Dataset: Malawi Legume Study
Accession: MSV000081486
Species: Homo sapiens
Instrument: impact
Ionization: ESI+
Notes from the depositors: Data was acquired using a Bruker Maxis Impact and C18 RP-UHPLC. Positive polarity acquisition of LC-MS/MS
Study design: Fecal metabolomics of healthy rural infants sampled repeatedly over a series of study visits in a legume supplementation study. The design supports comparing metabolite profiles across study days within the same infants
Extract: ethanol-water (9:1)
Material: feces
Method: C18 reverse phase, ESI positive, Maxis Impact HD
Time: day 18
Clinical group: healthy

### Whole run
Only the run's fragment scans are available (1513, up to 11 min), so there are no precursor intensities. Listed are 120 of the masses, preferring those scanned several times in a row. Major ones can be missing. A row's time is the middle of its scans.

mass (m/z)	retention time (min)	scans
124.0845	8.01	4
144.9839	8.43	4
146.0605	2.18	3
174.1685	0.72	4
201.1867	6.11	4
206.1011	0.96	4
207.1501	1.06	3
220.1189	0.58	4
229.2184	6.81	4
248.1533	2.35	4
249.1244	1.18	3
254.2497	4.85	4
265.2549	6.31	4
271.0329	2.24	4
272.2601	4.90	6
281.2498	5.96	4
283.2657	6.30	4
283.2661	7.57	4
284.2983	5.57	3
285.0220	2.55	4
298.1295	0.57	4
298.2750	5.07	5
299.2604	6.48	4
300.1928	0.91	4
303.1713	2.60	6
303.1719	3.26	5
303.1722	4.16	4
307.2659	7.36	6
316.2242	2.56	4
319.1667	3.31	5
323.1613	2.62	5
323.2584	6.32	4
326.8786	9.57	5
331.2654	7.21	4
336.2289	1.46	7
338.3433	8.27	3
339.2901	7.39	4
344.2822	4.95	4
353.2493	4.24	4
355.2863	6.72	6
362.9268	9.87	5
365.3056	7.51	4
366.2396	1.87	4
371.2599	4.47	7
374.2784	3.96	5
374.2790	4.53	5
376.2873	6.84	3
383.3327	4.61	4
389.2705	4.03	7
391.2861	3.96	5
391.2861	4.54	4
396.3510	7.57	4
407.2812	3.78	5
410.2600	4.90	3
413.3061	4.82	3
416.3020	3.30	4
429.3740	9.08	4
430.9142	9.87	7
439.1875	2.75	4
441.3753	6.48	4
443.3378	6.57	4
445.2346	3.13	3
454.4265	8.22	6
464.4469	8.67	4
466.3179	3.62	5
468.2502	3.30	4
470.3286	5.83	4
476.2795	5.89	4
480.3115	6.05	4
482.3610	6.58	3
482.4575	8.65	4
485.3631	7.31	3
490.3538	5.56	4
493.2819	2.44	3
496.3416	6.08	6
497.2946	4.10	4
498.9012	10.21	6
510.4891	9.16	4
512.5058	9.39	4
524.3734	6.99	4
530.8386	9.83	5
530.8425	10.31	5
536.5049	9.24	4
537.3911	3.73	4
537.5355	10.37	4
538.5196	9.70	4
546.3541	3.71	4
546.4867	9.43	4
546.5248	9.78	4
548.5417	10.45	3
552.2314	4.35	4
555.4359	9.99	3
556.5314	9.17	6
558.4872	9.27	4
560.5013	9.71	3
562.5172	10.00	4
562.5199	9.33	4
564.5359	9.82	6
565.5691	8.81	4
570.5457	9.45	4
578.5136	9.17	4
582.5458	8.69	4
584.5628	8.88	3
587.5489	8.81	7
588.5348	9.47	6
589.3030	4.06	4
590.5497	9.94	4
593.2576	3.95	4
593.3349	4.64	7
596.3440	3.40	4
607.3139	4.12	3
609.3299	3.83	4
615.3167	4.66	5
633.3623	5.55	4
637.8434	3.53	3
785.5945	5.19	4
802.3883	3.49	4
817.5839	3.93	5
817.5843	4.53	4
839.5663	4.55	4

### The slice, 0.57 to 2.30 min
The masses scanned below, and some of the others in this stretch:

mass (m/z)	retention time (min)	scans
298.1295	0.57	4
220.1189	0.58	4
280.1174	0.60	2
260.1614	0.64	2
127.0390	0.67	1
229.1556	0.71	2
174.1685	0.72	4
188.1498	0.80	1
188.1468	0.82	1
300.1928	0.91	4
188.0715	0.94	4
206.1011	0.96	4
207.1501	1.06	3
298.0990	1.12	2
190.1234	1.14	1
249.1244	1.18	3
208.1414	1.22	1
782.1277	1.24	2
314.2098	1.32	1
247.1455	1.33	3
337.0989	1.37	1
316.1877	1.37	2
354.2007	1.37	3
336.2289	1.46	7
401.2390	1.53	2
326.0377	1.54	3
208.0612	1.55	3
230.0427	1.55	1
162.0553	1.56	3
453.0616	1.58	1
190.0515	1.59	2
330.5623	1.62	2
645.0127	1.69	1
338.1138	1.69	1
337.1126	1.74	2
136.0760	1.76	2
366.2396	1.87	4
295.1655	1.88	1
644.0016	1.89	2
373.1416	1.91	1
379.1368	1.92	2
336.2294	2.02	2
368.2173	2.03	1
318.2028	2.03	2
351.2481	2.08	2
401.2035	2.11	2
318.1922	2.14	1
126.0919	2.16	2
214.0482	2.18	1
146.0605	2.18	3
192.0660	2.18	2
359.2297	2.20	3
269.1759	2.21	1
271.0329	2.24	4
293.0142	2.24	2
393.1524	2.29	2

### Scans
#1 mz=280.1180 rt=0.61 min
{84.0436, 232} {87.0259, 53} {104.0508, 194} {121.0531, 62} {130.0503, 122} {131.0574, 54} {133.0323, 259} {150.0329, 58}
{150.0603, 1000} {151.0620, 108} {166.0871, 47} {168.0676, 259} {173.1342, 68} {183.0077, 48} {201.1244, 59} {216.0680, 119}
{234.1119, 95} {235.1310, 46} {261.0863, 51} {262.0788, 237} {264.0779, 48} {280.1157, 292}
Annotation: Best ion formula, uncertain: C14H18NO5+. This ion alone may not settle the call.

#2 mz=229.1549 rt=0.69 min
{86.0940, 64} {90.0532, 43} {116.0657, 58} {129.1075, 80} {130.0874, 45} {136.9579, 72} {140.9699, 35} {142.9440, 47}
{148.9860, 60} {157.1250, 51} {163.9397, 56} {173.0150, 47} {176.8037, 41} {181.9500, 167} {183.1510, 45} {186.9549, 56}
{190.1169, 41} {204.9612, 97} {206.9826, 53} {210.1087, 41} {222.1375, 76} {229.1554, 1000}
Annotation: Best ion formula, uncertain: C11H21N2O3+. A better scan would help confirm this.

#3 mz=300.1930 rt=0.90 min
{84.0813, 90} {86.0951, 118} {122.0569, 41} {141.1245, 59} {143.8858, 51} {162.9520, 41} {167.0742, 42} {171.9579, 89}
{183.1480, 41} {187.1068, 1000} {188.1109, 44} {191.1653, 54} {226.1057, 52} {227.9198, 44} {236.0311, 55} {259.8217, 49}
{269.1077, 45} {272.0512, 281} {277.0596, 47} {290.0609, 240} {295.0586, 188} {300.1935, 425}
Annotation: Best ion formula, uncertain: C14H26N3O4+.

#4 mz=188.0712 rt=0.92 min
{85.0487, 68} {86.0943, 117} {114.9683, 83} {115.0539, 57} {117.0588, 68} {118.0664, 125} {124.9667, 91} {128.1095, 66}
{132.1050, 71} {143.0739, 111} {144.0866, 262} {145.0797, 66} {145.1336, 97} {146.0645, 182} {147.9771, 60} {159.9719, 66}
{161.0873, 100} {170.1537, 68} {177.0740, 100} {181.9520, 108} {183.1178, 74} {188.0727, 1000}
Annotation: The ion is C11H10NO2+.

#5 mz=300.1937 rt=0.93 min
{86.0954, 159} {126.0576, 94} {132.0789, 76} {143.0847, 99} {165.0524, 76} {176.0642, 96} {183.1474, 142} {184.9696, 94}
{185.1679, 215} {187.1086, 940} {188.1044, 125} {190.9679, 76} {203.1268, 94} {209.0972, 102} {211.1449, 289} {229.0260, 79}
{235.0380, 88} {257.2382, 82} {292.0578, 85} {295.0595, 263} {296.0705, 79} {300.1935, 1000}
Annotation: Best ion formula, uncertain: C14H26N3O4+. Estimated probability 0.56.
Fragment ions: 300.1935 = C14H26N3O4+ precursor; 211.1449 = C11H19N2O2+; 188.1044 = C7H14N3O3+; 187.1086 = C8H15N2O3+; 143.0847 = C11H11+; 86.0954 = C5H12N+
Ranked candidates for C14H25N3O4 [M+H]+: Ile-Pro-Ala, CCC(C)C(N)C(=O)N1CCCC1C(=O)NC(C)C(=O)O 0.39; Leu-Pro-Ala, CC(C)CC(N)C(=O)N1CCCC1C(=O)NC(C)C(=O)O 0.07; not listed 0.54

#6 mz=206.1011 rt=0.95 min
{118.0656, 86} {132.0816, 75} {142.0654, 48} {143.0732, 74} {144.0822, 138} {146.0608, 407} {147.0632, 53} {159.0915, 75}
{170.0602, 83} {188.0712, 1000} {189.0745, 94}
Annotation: Low-mass fragments fit 144.0822 C10H10N+, 132.0816 C9H10N+.

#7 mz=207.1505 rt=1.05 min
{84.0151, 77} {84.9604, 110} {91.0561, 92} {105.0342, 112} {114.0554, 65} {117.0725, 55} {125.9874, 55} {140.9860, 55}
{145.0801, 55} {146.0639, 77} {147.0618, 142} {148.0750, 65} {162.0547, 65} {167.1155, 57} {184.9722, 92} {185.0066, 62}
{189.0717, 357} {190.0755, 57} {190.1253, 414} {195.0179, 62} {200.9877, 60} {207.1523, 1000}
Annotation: The ion is C12H19N2O+. A better scan would help confirm this.

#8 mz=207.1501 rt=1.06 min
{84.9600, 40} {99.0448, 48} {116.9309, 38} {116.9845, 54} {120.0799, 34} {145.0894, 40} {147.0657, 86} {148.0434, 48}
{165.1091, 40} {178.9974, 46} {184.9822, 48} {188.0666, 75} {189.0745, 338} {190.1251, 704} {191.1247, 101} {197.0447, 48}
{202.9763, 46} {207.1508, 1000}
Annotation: Ion C12H19N2O+, likely [M+H]+ of C12H18N2O; structure open. A better scan would help confirm this. Estimated probability 0.89.
Fragment ions: 207.1508 = C12H19N2O+ precursor; 190.1251 = C12H16NO+; 120.0799 = C8H10N+

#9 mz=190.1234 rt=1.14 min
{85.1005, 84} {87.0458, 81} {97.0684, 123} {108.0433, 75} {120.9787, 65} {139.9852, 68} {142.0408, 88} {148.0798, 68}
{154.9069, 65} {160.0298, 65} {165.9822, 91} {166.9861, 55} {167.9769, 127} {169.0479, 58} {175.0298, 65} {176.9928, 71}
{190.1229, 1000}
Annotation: Comes out with scan 8, and the two masses fit one molecule, C12H18N2O, as [M+H]+ there and [M+H-NH3]+ here. So this ion is probably C12H16NO+.

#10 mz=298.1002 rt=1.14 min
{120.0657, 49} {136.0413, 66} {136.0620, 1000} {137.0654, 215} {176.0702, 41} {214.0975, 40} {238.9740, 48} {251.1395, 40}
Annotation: Tentatively 5'-methylthioadenosine, CSCC1OC(n2cnc3c(N)ncnc32)C(O)C1O or a related isomer (C11H15N5O3S, [M+H]+). A better scan would help confirm this. Estimated probability 0.50.
Fragment ions: 136.0620 = C5H6N5+; 136.0413 = C7H6NO2+; 120.0657 = C4H10NO3+
Ranked candidates for C11H15N5O3S [M+H]+: 5'-methylthioadenosine, CSCC1OC(n2cnc3c(N)ncnc32)C(O)C1O 0.21; CSC1C(O)C(CO)OC1n1cnc2c(N)ncnc21 0.07; 2-(6-aminopurin-9-yl)-5-(2-sulfanylethyl)oxolane-3,4-diol, Nc1ncnc2c1ncn2C1OC(CCS)C(O)C1O 0.03; not listed 0.69

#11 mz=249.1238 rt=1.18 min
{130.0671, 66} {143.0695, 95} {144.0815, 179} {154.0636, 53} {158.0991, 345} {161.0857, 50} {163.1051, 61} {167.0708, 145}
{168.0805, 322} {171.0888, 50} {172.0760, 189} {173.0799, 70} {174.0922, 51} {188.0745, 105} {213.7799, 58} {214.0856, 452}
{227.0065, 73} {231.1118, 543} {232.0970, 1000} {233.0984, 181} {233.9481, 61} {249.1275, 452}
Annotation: Ion C13H17N2O3+, likely [M+H]+ of C13H16N2O3; structure open. Estimated probability 0.77.
Fragment ions: 249.1275 = C13H17N2O3+ precursor; 232.0970 = C13H14NO3+; 231.1118 = C13H15N2O2+; 214.0856 = C13H12NO2+; 174.0922 = C11H12NO+; 172.0760 = C11H10NO+; 168.0805 = C12H10N+; 167.0708 = C9H11O3+; 144.0815 = C10H10N+; 143.0695 = C7H11O3+; 130.0671 = C9H8N+
Ranked candidates for C13H16N2O3 [M+H]+: 2-amino-3-[2-(2-hydroxyethyl)-1H-indol-3-yl]propanoic acid, NC(Cc1c(CCO)[nH]c2ccccc12)C(=O)O 0.19; NC(CC12OCCC1Nc1ccccc12)C(=O)O 0.03; NC(CC12CCOC1Nc1ccccc12)C(=O)O 0.03; not listed 0.75

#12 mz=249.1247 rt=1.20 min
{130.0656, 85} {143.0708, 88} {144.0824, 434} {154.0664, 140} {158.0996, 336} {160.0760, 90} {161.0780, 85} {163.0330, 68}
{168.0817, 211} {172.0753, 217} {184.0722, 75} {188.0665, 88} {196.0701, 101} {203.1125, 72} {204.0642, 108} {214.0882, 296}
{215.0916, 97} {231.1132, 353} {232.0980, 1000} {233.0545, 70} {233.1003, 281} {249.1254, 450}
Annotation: Ion C13H17N2O3+, likely [M+H]+ of C13H16N2O3; structure open. Estimated probability 0.76.
Fragment ions: 249.1254 = C13H17N2O3+ precursor; 232.0980 = C13H14NO3+; 231.1132 = C13H15N2O2+; 214.0882 = C13H12NO2+; 172.0753 = C11H10NO+; 168.0817 = C12H10N+; 160.0760 = C10H10NO+; 154.0664 = C11H8N+; 144.0824 = C10H10N+; 143.0708 = C7H11O3+; 130.0656 = C9H8N+
Ranked candidates for C13H16N2O3 [M+H]+: 2-amino-3-[2-(2-hydroxyethyl)-1H-indol-3-yl]propanoic acid, NC(Cc1c(CCO)[nH]c2ccccc12)C(=O)O 0.19; NC(CC12OCCC1Nc1ccccc12)C(=O)O 0.03; NC(CC12CCOC1Nc1ccccc12)C(=O)O 0.03; not listed 0.75

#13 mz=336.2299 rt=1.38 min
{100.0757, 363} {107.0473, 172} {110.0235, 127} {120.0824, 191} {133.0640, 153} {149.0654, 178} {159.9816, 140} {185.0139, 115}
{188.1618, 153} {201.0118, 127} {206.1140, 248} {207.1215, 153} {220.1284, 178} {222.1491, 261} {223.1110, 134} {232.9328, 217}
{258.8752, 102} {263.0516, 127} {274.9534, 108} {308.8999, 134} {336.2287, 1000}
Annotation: Best ion formula, uncertain: C18H30N3O3+. A better scan would help confirm this.

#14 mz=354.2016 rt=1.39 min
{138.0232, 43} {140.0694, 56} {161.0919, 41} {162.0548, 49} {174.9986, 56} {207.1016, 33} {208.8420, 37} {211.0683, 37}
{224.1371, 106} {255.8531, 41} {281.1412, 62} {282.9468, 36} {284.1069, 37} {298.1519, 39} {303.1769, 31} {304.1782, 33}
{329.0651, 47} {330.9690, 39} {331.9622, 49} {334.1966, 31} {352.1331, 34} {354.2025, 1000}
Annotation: Mass differences fit HF to 334.1966. Low-mass fragments fit 161.0919 C6H13N2O3+.

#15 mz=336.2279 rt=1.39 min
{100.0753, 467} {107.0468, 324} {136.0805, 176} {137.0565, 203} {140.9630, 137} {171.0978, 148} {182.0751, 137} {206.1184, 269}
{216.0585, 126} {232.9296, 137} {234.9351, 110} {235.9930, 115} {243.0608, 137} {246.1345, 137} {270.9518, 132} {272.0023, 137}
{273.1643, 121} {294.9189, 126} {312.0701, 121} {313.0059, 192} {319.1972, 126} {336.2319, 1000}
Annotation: Best ion formula, uncertain: C18H30N3O3+. A better scan would help confirm this.

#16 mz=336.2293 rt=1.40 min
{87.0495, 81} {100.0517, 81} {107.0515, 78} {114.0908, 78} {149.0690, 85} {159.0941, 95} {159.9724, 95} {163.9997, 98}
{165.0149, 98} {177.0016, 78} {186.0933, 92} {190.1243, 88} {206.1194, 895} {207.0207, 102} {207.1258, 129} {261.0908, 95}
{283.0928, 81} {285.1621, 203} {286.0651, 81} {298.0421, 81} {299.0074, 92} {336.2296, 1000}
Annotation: The ion is C18H30N3O3+. A better scan would help confirm this.

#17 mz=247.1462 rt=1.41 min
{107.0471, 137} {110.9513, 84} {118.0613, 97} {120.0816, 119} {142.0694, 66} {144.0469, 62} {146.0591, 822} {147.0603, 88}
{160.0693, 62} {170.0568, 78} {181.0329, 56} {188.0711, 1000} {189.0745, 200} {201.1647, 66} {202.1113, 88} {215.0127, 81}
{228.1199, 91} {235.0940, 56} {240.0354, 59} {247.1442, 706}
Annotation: The ion is C14H19N2O2+. A better scan would help confirm this.

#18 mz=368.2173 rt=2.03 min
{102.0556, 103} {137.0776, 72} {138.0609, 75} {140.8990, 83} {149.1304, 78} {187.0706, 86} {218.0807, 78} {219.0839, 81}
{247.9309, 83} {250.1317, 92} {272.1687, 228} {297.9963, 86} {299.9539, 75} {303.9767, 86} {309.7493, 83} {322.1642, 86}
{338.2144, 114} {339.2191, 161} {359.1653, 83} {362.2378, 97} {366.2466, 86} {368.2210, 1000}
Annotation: Low-mass fragments fit 102.0556 C4H8NO2+.

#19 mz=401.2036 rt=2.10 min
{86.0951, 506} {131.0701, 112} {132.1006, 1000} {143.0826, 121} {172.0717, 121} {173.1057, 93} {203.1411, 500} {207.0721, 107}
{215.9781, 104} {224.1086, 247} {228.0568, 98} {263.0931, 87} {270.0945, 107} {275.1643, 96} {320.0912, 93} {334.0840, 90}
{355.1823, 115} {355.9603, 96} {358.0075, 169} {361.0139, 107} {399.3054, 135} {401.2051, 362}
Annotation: Best ion formula, uncertain: C17H29N4O7+. A better scan would help confirm this. Estimated probability 0.77.
Fragment ions: 401.2051 = C17H29N4O7+ precursor; 263.0931 = C14H15O5+; 224.1086 = C15H14NO+; 207.0721 = C5H11N4O5+; 203.1411 = C9H19N2O3+; 172.0717 = C6H10N3O3+; 143.0826 = C6H11N2O2+; 131.0701 = C6H11O3+

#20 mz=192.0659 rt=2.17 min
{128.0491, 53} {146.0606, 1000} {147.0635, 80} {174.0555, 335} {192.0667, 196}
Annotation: Likely (2-oxo-2,3-dihydro-1H-indol-3-yl)acetic acid, O=C(O)CC1C(O)=Nc2ccccc21 (C10H9NO3, [M+H]+). Estimated probability 0.78. Likely class: Indoles and derivatives.
Fragment ions: 192.0667 = C10H10NO3+ precursor; 174.0555 = C10H8NO2+; 146.0606 = C9H8NO+; 128.0491 = C9H6N+
Ranked candidates for C10H9NO3 [M+H]+: (2-oxo-2,3-dihydro-1H-indol-3-yl)acetic acid, O=C(O)CC1C(O)=Nc2ccccc21 0.78; 4-hydroxy-1,2-dihydroquinoline-2-carboxylic acid, O=C(O)C1C=C(O)c2ccccc2N1 0.03; not listed 0.19

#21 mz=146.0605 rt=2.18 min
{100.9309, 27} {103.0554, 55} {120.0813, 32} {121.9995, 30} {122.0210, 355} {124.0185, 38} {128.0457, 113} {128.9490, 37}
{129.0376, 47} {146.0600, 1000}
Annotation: Best ion formula, uncertain: C9H8NO+. May be an in-source fragment.

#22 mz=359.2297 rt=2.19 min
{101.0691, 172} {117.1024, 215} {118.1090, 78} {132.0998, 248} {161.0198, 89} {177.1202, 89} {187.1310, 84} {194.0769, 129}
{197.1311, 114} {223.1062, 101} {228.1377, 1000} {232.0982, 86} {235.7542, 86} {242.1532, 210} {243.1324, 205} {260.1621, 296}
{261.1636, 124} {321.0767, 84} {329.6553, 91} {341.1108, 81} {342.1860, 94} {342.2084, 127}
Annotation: Best ion formula, uncertain: C16H31N4O5+. A better scan would help confirm this. Estimated probability 0.86.
Fragment ions: 260.1621 = C11H22N3O4+; 223.1062 = C6H15N4O5+; 197.1311 = C10H17N2O2+; 194.0769 = C5H12N3O5+; 161.0198 = C4H5N2O5+; 117.1024 = C5H13N2O+
Ranked candidates for C16H30N4O5 [M+H]+: Val-Gln-Leu, CC(C)CC(NC(=O)C(CCC(N)=O)NC(=O)C(N)C(C)C)C(=O)O 0.08; Val-Gln-Ile, CCC(C)C(NC(=O)C(CCC(N)=O)NC(=O)C(N)C(C)C)C(=O)O 0.07; Gln-Val-Leu, CC(C)CC(NC(=O)C(NC(=O)C(N)CCC(N)=O)C(C)C)C(=O)O 0.03; CCCC(N)C(=O)NC(CCC(N)=O)C(=O)NC(CC(C)C)C(=O)O (in silico) 0.03; not listed 0.79

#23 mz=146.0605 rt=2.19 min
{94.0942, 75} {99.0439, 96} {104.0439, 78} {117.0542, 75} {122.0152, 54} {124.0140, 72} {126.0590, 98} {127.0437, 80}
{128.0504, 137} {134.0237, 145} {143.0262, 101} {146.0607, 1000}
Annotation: Best ion formula, uncertain: C9H8NO+. May be an in-source fragment.

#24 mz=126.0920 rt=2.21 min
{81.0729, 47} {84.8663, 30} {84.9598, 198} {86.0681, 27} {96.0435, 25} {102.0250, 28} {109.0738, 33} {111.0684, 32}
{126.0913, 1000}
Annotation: Best ion formula, uncertain: C7H12NO+.

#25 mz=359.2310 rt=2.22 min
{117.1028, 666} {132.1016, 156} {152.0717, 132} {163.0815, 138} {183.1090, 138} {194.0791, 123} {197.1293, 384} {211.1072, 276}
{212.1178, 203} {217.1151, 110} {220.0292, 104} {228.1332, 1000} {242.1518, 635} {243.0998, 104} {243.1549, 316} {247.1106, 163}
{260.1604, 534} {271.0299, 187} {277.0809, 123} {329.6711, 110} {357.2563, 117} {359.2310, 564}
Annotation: Best ion formula, uncertain: C16H31N4O5+. Estimated probability 0.58.
Fragment ions: 359.2310 = C16H31N4O5+ precursor; 260.1604 = C11H22N3O4+; 243.0998 = C10H15N2O5+; 242.1518 = C11H20N3O3+; 228.1332 = C10H18N3O3+; 212.1178 = C13H14N3+; 211.1072 = C10H15N2O3+; 197.1293 = C10H17N2O2+; 194.0791 = C5H12N3O5+; 183.1090 = C4H15N4O4+; 152.0717 = C8H10NO2+; 132.1016 = C6H14NO2+; 117.1028 = C5H13N2O+
Ranked candidates for C16H30N4O5 [M+H]+: Val-Gln-Leu, CC(C)CC(NC(=O)C(CCC(N)=O)NC(=O)C(N)C(C)C)C(=O)O 0.22; Val-Gln-Ile, CCC(C)C(NC(=O)C(CCC(N)=O)NC(=O)C(N)C(C)C)C(=O)O 0.15; not listed 0.63

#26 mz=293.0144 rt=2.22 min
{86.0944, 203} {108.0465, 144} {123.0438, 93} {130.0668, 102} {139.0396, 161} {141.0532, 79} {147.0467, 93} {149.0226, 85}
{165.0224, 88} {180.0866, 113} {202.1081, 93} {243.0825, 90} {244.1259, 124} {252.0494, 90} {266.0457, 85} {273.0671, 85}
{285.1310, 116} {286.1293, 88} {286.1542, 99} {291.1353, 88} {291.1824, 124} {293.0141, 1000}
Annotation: Best ion formula, uncertain: C9H10N4NaO2S2+. A better scan would help confirm this.

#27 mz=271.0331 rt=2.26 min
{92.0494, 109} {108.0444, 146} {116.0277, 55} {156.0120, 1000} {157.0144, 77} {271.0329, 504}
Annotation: Level 2: sulfamethizole | C9H10N4O2S2 | [M+H]+ | Cc1nnc(NS(=O)(=O)c2ccc(N)cc2)s1. (Benzenoids / Benzene and substituted derivatives).
Fragment ions: 271.0329 = C9H11N4O2S2+ precursor; 156.0120 = C6H6NO2S+; 116.0277 = C3H6N3S+; 108.0444 = C6H6NO+; 92.0494 = C6H6N+

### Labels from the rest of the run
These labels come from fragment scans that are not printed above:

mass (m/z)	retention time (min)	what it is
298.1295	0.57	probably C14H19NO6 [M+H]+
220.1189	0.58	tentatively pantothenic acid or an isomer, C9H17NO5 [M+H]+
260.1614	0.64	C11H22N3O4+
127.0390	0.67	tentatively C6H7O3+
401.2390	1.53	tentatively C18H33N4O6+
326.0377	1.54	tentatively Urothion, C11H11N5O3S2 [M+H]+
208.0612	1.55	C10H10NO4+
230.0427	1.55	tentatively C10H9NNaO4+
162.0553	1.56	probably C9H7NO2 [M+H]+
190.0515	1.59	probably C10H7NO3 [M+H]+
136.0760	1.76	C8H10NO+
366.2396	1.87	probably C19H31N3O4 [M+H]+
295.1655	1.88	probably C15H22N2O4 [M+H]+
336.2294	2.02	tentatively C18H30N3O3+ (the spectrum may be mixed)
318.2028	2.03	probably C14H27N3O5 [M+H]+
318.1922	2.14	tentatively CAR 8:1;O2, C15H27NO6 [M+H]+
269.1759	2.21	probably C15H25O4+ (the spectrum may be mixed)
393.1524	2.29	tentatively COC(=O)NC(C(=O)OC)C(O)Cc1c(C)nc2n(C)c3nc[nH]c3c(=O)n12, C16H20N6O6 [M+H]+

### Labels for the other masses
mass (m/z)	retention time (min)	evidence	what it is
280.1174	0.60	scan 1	tentatively C14H18NO5+
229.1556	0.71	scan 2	tentatively C11H21N2O3+
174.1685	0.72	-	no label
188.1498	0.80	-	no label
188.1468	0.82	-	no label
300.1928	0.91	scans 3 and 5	tentatively C14H26N3O4+
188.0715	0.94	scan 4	probably C11H10NO2+
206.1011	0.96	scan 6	no label
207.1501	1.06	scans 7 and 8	probably C12H18N2O [M+H]+
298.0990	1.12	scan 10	tentatively 5'-methylthioadenosine or an isomer, C11H15N5O3S [M+H]+
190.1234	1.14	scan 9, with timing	probably [M+H-NH3]+ of the molecule that gives 207.1501 (C12H18N2O)
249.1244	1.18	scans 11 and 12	probably C13H16N2O3 [M+H]+
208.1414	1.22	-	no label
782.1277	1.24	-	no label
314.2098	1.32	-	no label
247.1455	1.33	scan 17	probably C14H19N2O2+
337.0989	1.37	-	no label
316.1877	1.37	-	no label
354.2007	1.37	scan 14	no label
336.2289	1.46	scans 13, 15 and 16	tentatively C18H30N3O3+
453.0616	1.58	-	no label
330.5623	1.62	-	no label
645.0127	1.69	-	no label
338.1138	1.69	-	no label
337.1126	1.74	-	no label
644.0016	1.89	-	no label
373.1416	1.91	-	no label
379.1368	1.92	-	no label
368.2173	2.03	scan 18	no label
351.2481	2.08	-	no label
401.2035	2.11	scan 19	tentatively C17H29N4O7+
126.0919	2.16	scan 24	tentatively C7H12NO+
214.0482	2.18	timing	probably [M+Na]+ of the molecule that gives 192.0660 (likely (2-oxo-2,3-dihydro-1H-indol-3-yl)acetic acid)
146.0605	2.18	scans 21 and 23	tentatively C9H8NO+
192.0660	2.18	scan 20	likely (2-oxo-2,3-dihydro-1H-indol-3-yl)acetic acid, C10H9NO3 [M+H]+
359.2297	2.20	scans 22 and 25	tentatively C16H31N4O5+
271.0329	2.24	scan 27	putatively sulfamethizole, C9H10N4O2S2 [M+H]+, often an added standard
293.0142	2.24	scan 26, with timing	probably [M+Na]+ of the molecule that gives 271.0329 (putatively sulfamethizole), often an added standard

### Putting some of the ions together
- At 1.06 min, 2 masses probably come from one molecule, C12H18N2O: 207.1501 [M+H]+ and 190.1234 [M+H-NH3]+.
- At 2.18 min, 2 masses probably come from one molecule, likely (2-oxo-2,3-dihydro-1H-indol-3-yl)acetic acid (C10H9NO3): 192.0660 [M+H]+ and 214.0482 [M+Na]+.
- At 2.24 min, 2 masses probably come from one molecule, putatively sulfamethizole (C9H10N4O2S2), often an added standard: 271.0329 [M+H]+ and 293.0142 [M+Na]+.